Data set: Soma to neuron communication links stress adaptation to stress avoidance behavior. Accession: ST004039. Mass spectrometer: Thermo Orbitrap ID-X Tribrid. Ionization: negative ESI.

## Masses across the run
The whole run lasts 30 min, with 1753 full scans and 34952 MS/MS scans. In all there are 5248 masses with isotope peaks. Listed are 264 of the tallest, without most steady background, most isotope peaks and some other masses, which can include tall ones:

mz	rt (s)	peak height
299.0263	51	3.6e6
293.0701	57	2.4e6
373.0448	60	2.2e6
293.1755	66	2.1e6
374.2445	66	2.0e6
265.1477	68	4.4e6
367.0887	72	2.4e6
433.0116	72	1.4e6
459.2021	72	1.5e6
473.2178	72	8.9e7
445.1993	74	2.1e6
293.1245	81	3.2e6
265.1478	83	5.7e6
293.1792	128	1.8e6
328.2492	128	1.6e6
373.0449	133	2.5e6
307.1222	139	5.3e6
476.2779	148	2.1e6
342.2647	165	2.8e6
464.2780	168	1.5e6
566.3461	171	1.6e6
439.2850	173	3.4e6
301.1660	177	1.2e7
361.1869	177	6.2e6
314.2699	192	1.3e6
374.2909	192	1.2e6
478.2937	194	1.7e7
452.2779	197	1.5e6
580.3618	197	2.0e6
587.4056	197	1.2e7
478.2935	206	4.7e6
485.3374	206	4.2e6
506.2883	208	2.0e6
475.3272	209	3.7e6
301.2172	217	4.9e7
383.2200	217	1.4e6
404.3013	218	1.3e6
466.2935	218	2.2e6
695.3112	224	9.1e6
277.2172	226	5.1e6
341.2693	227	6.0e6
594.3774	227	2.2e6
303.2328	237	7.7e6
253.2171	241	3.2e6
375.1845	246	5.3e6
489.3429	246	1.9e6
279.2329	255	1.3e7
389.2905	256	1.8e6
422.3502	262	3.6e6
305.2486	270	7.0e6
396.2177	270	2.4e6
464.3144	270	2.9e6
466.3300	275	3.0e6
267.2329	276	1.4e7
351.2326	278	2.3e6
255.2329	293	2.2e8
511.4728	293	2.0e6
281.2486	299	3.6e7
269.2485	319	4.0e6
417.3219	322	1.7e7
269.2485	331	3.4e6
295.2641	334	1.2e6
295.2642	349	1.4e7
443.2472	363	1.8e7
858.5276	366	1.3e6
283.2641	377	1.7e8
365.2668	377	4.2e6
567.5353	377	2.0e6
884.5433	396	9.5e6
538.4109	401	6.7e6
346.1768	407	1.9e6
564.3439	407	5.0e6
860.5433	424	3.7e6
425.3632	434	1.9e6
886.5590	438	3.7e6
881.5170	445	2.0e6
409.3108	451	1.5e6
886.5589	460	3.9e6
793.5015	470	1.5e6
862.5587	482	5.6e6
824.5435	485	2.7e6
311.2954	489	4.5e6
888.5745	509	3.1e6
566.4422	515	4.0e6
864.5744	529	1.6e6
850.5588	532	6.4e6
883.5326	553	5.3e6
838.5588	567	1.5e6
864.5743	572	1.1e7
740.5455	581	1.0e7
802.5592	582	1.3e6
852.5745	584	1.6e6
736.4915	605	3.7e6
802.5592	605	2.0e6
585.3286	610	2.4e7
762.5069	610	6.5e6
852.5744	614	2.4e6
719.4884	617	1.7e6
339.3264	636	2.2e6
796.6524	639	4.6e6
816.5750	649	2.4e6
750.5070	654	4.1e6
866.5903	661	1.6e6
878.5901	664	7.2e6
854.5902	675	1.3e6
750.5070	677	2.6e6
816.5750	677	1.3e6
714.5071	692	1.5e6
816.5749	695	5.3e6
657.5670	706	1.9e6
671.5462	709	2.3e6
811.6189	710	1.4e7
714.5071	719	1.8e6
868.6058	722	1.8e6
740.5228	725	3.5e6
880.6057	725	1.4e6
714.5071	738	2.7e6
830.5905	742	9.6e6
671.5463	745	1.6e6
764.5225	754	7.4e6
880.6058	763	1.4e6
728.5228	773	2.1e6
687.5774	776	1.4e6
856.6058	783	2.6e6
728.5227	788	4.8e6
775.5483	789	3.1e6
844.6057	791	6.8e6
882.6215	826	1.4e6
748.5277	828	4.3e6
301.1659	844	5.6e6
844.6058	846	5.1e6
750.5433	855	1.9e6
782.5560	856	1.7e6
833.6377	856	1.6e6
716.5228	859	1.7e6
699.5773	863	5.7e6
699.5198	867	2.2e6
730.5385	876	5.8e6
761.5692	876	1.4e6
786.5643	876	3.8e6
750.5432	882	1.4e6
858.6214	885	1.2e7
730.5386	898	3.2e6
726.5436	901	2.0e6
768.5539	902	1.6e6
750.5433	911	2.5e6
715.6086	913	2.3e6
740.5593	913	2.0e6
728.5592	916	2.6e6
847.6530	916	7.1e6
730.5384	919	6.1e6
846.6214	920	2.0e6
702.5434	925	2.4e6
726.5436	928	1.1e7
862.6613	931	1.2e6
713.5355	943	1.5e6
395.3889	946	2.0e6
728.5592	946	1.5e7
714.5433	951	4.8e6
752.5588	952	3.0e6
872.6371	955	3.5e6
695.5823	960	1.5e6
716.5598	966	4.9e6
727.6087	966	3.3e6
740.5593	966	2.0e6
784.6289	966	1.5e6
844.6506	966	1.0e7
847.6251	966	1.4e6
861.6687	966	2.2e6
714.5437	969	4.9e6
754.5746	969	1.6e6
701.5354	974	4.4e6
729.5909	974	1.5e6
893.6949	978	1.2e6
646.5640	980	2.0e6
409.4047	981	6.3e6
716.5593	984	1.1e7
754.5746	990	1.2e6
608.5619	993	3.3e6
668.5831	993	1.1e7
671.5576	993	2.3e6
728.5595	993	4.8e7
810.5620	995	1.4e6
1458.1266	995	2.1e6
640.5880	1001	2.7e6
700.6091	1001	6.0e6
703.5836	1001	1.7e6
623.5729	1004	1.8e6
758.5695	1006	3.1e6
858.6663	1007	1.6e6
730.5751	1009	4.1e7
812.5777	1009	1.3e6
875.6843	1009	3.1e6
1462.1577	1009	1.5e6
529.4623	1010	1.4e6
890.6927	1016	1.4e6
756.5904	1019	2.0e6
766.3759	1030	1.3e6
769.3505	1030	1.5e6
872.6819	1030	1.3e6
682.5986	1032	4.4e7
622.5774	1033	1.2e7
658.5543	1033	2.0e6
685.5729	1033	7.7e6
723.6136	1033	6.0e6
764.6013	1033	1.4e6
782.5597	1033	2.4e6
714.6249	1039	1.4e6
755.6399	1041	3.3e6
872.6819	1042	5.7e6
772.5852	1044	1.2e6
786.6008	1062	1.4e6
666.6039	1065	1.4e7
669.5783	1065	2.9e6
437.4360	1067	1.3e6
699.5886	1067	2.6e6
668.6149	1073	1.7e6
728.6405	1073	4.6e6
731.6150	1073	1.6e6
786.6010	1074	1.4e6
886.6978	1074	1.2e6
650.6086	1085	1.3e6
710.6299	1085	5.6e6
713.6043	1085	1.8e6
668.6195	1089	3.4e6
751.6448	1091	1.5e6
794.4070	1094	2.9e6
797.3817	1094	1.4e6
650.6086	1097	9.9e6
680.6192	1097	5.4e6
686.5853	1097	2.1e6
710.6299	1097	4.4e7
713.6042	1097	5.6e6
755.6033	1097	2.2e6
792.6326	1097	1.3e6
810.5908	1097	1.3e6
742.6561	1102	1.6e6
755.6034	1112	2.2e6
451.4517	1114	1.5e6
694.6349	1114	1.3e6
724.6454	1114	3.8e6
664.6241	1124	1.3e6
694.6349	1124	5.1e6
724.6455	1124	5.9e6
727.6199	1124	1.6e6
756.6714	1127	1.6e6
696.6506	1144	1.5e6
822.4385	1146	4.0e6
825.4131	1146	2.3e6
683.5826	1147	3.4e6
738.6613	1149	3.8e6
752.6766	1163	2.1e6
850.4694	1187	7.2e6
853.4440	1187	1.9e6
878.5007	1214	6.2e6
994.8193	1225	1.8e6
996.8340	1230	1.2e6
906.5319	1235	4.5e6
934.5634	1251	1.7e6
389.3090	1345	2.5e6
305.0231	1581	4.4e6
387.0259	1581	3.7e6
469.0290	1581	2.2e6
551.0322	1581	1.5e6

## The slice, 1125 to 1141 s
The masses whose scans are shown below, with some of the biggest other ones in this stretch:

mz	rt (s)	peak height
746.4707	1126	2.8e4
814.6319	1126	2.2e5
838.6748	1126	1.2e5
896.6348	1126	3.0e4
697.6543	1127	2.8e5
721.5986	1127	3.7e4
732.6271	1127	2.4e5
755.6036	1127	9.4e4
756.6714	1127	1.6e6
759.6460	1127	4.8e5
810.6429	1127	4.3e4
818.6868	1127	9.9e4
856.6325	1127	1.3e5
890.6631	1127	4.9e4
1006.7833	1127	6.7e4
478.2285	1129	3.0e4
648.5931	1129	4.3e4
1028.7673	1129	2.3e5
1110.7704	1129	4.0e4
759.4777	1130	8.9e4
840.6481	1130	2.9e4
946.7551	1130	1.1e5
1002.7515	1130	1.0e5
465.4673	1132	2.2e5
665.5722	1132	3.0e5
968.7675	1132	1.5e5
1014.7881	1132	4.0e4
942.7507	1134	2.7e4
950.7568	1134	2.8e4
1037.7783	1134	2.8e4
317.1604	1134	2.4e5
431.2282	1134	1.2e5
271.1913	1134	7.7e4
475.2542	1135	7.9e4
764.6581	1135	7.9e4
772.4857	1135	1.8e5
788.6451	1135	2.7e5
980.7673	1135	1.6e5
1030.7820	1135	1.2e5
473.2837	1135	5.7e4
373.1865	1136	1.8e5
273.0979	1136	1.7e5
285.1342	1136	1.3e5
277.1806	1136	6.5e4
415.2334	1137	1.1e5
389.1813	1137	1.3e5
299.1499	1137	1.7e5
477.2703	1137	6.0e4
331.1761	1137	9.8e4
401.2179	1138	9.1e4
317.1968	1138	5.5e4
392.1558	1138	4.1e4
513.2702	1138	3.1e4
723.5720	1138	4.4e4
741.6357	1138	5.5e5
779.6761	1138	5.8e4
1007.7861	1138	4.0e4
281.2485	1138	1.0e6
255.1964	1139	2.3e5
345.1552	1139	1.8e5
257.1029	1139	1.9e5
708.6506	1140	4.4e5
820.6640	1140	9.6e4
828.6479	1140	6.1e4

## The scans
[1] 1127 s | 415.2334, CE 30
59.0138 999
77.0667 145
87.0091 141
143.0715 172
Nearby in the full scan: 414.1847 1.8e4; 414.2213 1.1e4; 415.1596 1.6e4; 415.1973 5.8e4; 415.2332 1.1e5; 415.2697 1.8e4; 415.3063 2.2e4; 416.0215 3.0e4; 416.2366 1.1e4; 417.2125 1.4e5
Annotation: The ion is C21H35O8-. Confidence 0.98.
Annotated peaks:
59.0138 = C2H3O2-
87.0091 = C3H3O3-
143.0715 = C7H11O3-

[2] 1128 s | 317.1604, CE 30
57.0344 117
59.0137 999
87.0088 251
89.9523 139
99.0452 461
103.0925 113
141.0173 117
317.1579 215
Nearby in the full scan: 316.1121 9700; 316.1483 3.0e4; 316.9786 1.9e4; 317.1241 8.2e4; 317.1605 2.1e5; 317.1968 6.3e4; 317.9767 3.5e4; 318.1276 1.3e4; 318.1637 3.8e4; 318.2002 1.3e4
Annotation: The ion is C15H25O7-. Confidence 0.92.
Annotated peaks:
57.0344 = C3H5O-
59.0137 = C2H3O2-
87.0088 = C3H3O3-
99.0452 = C5H7O2-
317.1579 = precursor

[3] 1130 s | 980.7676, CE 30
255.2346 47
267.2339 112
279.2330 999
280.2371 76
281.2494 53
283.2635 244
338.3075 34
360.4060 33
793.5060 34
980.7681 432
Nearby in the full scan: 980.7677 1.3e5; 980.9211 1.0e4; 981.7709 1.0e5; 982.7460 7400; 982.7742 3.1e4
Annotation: C57H107NO9P-; most likely C57H108NO9P as [M-H]-. No structure assigned. Confidence 0.76.
Possible structures for C57H108NO9P [M-H]- (probability):
0.05 CCCCCC=CCC=CCCCCCCCC(=O)OC(COC(=O)CCCCCCCCCCCCCCCCC)COP(=O)(O)OCCNC(=O)CCCCCCCCCCCCCCC
0.04 CCCCCC=CCC=CCCCCCCCC(=O)OCC(COP(=O)(O)OCCNC(=O)CCCCCCCCCCCCCCCCC)OC(=O)CCCCCCCCCCCCCCC
0.03 CCCCCC=CCC=CCCCCCCCC(=O)OC(COC(=O)CCCCCCCCCCCCCCC)COP(=O)(O)OCCNC(=O)CCCCCCCCCCCCCCCCC
0.88 something else
Annotated peaks:
279.2330 = C18H31O2-
281.2494 = C18H33O2-
283.2635 = C18H35O2-
980.7681 = precursor

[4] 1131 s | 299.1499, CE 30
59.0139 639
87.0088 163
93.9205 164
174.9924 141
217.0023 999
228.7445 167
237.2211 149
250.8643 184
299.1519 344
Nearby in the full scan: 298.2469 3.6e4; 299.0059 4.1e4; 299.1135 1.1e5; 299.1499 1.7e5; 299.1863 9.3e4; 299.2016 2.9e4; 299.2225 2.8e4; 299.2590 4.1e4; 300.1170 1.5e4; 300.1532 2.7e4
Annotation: The ion is C15H23O6-. This ion alone may not settle the call. The spectrum may be mixed.

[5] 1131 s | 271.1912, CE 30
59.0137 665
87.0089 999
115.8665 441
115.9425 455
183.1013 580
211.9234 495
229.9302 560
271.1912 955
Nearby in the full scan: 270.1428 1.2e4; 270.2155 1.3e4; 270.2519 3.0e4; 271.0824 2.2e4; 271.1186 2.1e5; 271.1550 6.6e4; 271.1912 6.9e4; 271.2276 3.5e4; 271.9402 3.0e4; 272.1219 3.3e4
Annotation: Ion formula probably C15H27O4-. The spectrum may be mixed.

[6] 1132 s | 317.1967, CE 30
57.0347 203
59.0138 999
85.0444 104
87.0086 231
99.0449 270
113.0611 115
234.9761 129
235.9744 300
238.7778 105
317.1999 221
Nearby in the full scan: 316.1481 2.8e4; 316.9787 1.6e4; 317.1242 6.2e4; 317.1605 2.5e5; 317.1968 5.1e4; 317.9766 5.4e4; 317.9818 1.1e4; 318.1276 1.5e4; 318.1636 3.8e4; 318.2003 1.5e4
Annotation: The ion is C16H29O6-. Confidence 0.98.
Annotated peaks:
57.0347 = C3H5O-
59.0138 = C2H3O2-
87.0086 = C3H3O3-
99.0449 = C5H7O2-
113.0611 = C6H9O2-
317.1999 = precursor

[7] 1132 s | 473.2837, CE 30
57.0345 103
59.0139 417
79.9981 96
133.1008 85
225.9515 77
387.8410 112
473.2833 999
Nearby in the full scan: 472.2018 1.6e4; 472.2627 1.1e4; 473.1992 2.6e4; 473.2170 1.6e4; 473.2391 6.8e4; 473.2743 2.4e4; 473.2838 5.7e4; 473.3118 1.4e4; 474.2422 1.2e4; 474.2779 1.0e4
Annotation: No formula scored well. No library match. The spectrum may be mixed.

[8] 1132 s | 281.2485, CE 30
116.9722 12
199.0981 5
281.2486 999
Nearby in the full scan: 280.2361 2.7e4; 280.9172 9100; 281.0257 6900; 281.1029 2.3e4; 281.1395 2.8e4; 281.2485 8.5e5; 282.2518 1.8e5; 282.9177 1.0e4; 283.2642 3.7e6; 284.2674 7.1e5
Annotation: Ion formula probably C18H33O2-. Possibly formed in the source.

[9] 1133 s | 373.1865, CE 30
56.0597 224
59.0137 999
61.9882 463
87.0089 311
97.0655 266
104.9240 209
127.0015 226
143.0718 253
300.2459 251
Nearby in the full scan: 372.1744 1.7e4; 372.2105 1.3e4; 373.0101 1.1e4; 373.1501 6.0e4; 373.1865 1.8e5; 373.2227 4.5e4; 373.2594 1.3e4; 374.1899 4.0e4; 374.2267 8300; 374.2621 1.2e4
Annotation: The ion is C18H29O8-. A better scan would help confirm this. Confidence 0.96.
Annotated peaks:
59.0137 = C2H3O2-
87.0089 = C3H3O3-
97.0655 = C6H9O-
143.0718 = C7H11O3-

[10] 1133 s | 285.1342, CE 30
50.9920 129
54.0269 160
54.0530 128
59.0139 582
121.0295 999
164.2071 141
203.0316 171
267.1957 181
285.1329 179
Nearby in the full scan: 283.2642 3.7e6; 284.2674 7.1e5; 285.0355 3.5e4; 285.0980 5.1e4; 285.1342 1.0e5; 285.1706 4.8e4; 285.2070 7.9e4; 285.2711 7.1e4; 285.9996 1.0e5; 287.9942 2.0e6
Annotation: The ion is C14H21O6-. A better scan would help confirm this. Confidence 0.97. The spectrum may be mixed.
Annotated peaks:
59.0139 = C2H3O2-
121.0295 = C7H5O2-
285.1329 = precursor

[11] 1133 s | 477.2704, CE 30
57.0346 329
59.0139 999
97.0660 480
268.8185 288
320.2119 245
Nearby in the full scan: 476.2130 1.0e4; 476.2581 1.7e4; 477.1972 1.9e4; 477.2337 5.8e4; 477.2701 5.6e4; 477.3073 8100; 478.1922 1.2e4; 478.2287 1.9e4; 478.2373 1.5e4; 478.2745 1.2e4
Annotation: Ion formula probably C23H41O10-. This ion alone may not settle the call. Confidence 0.60. The spectrum may be mixed.
Annotated peaks:
57.0346 = C3H5O-
59.0139 = C2H3O2-
97.0660 = C6H9O-

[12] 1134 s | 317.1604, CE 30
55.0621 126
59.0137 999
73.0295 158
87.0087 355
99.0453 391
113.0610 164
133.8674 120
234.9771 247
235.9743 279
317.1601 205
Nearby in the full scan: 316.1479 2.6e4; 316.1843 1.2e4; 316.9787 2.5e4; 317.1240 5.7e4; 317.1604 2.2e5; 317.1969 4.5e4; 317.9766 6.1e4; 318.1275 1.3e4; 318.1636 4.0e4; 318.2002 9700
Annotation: Ion formula probably C15H25O7-. Confidence 0.84.
Annotated peaks:
59.0137 = C2H3O2-
73.0295 = C3H5O2-
87.0087 = C3H3O3-
99.0453 = C5H7O2-
113.0610 = C6H9O2-
317.1601 = precursor

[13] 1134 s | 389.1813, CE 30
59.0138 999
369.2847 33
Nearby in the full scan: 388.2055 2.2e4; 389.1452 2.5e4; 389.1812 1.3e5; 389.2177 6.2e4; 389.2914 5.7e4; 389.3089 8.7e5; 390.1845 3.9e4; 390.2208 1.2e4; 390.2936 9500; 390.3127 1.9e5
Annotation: Ion formula probably C18H29O9-. Confidence 0.67. The spectrum may be mixed.
Annotated peaks:
59.0138 = C2H3O2-

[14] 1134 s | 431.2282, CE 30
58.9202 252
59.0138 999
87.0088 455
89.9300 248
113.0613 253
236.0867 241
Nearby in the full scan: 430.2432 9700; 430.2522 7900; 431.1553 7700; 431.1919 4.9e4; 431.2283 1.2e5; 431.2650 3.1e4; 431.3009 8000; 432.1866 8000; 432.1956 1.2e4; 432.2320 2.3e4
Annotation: The ion is C21H35O9-. Confidence 0.97.
Annotated peaks:
59.0138 = C2H3O2-
87.0088 = C3H3O3-
113.0613 = C6H9O2-

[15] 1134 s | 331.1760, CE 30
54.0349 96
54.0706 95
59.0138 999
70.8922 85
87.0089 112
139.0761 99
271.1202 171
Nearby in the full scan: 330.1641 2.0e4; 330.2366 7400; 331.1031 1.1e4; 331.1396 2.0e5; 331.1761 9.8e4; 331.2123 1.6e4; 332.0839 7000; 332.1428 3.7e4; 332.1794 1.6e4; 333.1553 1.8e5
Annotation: The ion is C16H27O7-. Confidence 0.98.
Annotated peaks:
59.0138 = C2H3O2-
87.0089 = C3H3O3-
139.0761 = C8H11O2-

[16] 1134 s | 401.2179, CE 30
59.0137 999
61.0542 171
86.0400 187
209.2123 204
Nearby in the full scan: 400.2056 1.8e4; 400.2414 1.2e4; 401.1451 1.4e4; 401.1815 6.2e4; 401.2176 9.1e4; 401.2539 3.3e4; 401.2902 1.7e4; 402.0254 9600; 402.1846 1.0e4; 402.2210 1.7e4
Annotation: Ion formula probably C20H33O8-. Confidence 0.89. The spectrum may be mixed.
Annotated peaks:
59.0137 = C2H3O2-

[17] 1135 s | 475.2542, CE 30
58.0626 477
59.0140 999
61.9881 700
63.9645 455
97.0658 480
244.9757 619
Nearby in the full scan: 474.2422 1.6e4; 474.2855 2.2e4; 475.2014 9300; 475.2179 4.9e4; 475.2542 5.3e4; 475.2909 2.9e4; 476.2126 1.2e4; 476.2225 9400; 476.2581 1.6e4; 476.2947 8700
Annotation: Ion formula probably C23H39O10-. A better scan would help confirm this. Some main peaks are unassigned, so the spectrum may be mixed. The spectrum may be mixed.

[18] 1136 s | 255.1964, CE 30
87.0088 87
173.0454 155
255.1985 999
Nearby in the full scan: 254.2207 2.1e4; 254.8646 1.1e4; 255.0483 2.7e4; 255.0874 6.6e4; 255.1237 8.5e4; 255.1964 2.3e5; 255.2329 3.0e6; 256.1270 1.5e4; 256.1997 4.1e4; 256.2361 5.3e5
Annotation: Ion formula probably C15H27O3-. The spectrum may be mixed.

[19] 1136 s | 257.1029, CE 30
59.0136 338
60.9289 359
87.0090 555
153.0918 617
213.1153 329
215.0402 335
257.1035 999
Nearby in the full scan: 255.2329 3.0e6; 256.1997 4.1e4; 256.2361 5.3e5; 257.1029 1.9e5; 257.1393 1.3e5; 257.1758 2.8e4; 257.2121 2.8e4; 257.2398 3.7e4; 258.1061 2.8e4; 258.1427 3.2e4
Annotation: The ion is C12H17O6-. Confidence 0.97.
Annotated peaks:
59.0136 = C2H3O2-
87.0090 = C3H3O3-
153.0918 = C9H13O2-
257.1035 = precursor

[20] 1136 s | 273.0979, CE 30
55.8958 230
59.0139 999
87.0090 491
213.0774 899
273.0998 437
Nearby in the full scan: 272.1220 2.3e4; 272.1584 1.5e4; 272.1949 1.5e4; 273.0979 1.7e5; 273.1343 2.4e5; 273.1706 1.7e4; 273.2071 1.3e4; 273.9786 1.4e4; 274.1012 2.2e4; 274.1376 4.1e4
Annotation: The ion is C12H17O7-. Confidence 0.99.
Annotated peaks:
59.0139 = C2H3O2-
87.0090 = C3H3O3-
213.0774 = C10H13O5- (C2H4O2 lost)
273.0998 = precursor

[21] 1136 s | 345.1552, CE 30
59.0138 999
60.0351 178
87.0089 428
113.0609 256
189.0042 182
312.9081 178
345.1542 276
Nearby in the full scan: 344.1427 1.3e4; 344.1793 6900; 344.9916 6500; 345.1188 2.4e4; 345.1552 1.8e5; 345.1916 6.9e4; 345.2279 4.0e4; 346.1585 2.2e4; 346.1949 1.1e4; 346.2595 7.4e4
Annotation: The ion is C16H25O8-. Confidence 0.97.
Annotated peaks:
59.0138 = C2H3O2-
87.0089 = C3H3O3-
113.0609 = C6H9O2-
189.0042 = C6H5O7-
345.1542 = precursor

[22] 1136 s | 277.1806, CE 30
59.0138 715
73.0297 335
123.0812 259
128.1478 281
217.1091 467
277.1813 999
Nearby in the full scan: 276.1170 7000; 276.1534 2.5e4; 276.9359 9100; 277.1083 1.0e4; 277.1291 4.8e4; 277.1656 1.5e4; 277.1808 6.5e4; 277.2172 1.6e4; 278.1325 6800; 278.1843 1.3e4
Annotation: The ion is C17H25O3-. Confidence 0.96.
Annotated peaks:
59.0138 = C2H3O2-
73.0297 = C3H5O2-
123.0812 = C8H11O-
277.1813 = precursor

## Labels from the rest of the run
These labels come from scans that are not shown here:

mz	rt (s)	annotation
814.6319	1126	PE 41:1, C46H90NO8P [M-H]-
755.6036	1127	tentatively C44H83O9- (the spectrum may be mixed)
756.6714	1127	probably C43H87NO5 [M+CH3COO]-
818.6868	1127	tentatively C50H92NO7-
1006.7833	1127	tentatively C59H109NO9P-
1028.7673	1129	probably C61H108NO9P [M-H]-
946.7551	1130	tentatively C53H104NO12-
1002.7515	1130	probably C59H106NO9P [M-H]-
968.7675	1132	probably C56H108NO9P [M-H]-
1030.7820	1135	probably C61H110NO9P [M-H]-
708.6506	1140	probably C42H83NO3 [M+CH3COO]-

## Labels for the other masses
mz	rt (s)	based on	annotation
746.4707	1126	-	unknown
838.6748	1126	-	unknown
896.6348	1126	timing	probably [M-H+CH3COONa]- of the molecule that gives 814.6319 (PE 41:1)
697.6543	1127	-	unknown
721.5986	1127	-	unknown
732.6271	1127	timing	probably [M+Cl]- of the molecule that gives 756.6714 (C43H87NO5)
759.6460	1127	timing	probably [M+NO3]- of the molecule that gives 756.6714 (C43H87NO5)
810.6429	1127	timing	probably [M+CF3COO]- of the molecule that gives 756.6714 (C43H87NO5)
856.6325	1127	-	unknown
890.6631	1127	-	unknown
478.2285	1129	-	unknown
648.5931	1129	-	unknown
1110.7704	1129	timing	probably [M-H+CH3COONa]- of the molecule that gives 1028.7673 (C61H108NO9P)
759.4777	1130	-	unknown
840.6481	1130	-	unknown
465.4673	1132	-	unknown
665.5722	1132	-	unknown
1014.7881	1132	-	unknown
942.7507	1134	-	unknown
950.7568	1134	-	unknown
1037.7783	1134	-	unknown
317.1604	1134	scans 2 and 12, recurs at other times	C15H25O7- (perhaps background, or a peak's tail)
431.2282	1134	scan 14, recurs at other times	C21H35O9- (perhaps background, or a peak's tail)
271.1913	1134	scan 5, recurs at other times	tentatively C15H27O4- (the spectrum may be mixed) (perhaps background, or a peak's tail)
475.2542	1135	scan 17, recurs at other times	tentatively C23H39O10- (the spectrum may be mixed) (perhaps background, or a peak's tail)
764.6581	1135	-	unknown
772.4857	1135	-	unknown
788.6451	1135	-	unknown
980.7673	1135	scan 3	probably C57H108NO9P [M-H]-
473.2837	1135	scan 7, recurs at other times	unknown (perhaps background, or a peak's tail)
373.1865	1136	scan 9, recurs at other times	probably C18H29O8- (perhaps background, or a peak's tail)
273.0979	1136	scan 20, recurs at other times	C12H17O7- (perhaps background, or a peak's tail)
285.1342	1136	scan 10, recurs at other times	probably C14H21O6- (the spectrum may be mixed) (perhaps background, or a peak's tail)
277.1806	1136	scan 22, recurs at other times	C17H25O3- (perhaps background, or a peak's tail)
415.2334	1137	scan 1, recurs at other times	C21H35O8- (perhaps background, or a peak's tail)
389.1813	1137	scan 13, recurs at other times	tentatively C18H29O9- (the spectrum may be mixed) (perhaps background, or a peak's tail)
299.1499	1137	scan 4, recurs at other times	probably C15H23O6- (the spectrum may be mixed) (perhaps background, or a peak's tail)
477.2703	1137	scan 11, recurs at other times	tentatively C23H41O10- (the spectrum may be mixed) (perhaps background, or a peak's tail)
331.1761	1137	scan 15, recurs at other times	C16H27O7- (perhaps background, or a peak's tail)
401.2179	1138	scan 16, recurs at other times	tentatively C20H33O8- (the spectrum may be mixed) (perhaps background, or a peak's tail)
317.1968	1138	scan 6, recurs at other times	C16H29O6- (perhaps background, or a peak's tail)
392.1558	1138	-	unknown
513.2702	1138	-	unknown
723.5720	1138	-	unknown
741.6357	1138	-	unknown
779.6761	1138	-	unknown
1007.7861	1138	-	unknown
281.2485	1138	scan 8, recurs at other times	tentatively C18H33O2- (perhaps background, or a peak's tail)
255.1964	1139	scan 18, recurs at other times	tentatively C15H27O3- (the spectrum may be mixed) (perhaps background, or a peak's tail)
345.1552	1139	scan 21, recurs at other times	C16H25O8- (perhaps background, or a peak's tail)
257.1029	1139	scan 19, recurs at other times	C12H17O6- (perhaps background, or a peak's tail)
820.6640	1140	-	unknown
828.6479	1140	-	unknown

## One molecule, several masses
- At 1126 s, 2 masses probably come from one molecule, PE 41:1 (C46H90NO8P): 814.6319 [M-H]- and 896.6348 [M-H+CH3COONa]-.
- At 1127 s, 4 masses probably come from one molecule, C43H87NO5: 756.6714 [M+CH3COO]-, 732.6271 [M+Cl]-, 759.6460 [M+NO3]- and 810.6429 [M+CF3COO]-.
- At 1129 s, 2 masses probably come from one molecule, C61H108NO9P: 1028.7673 [M-H]- and 1110.7704 [M-H+CH3COONa]-.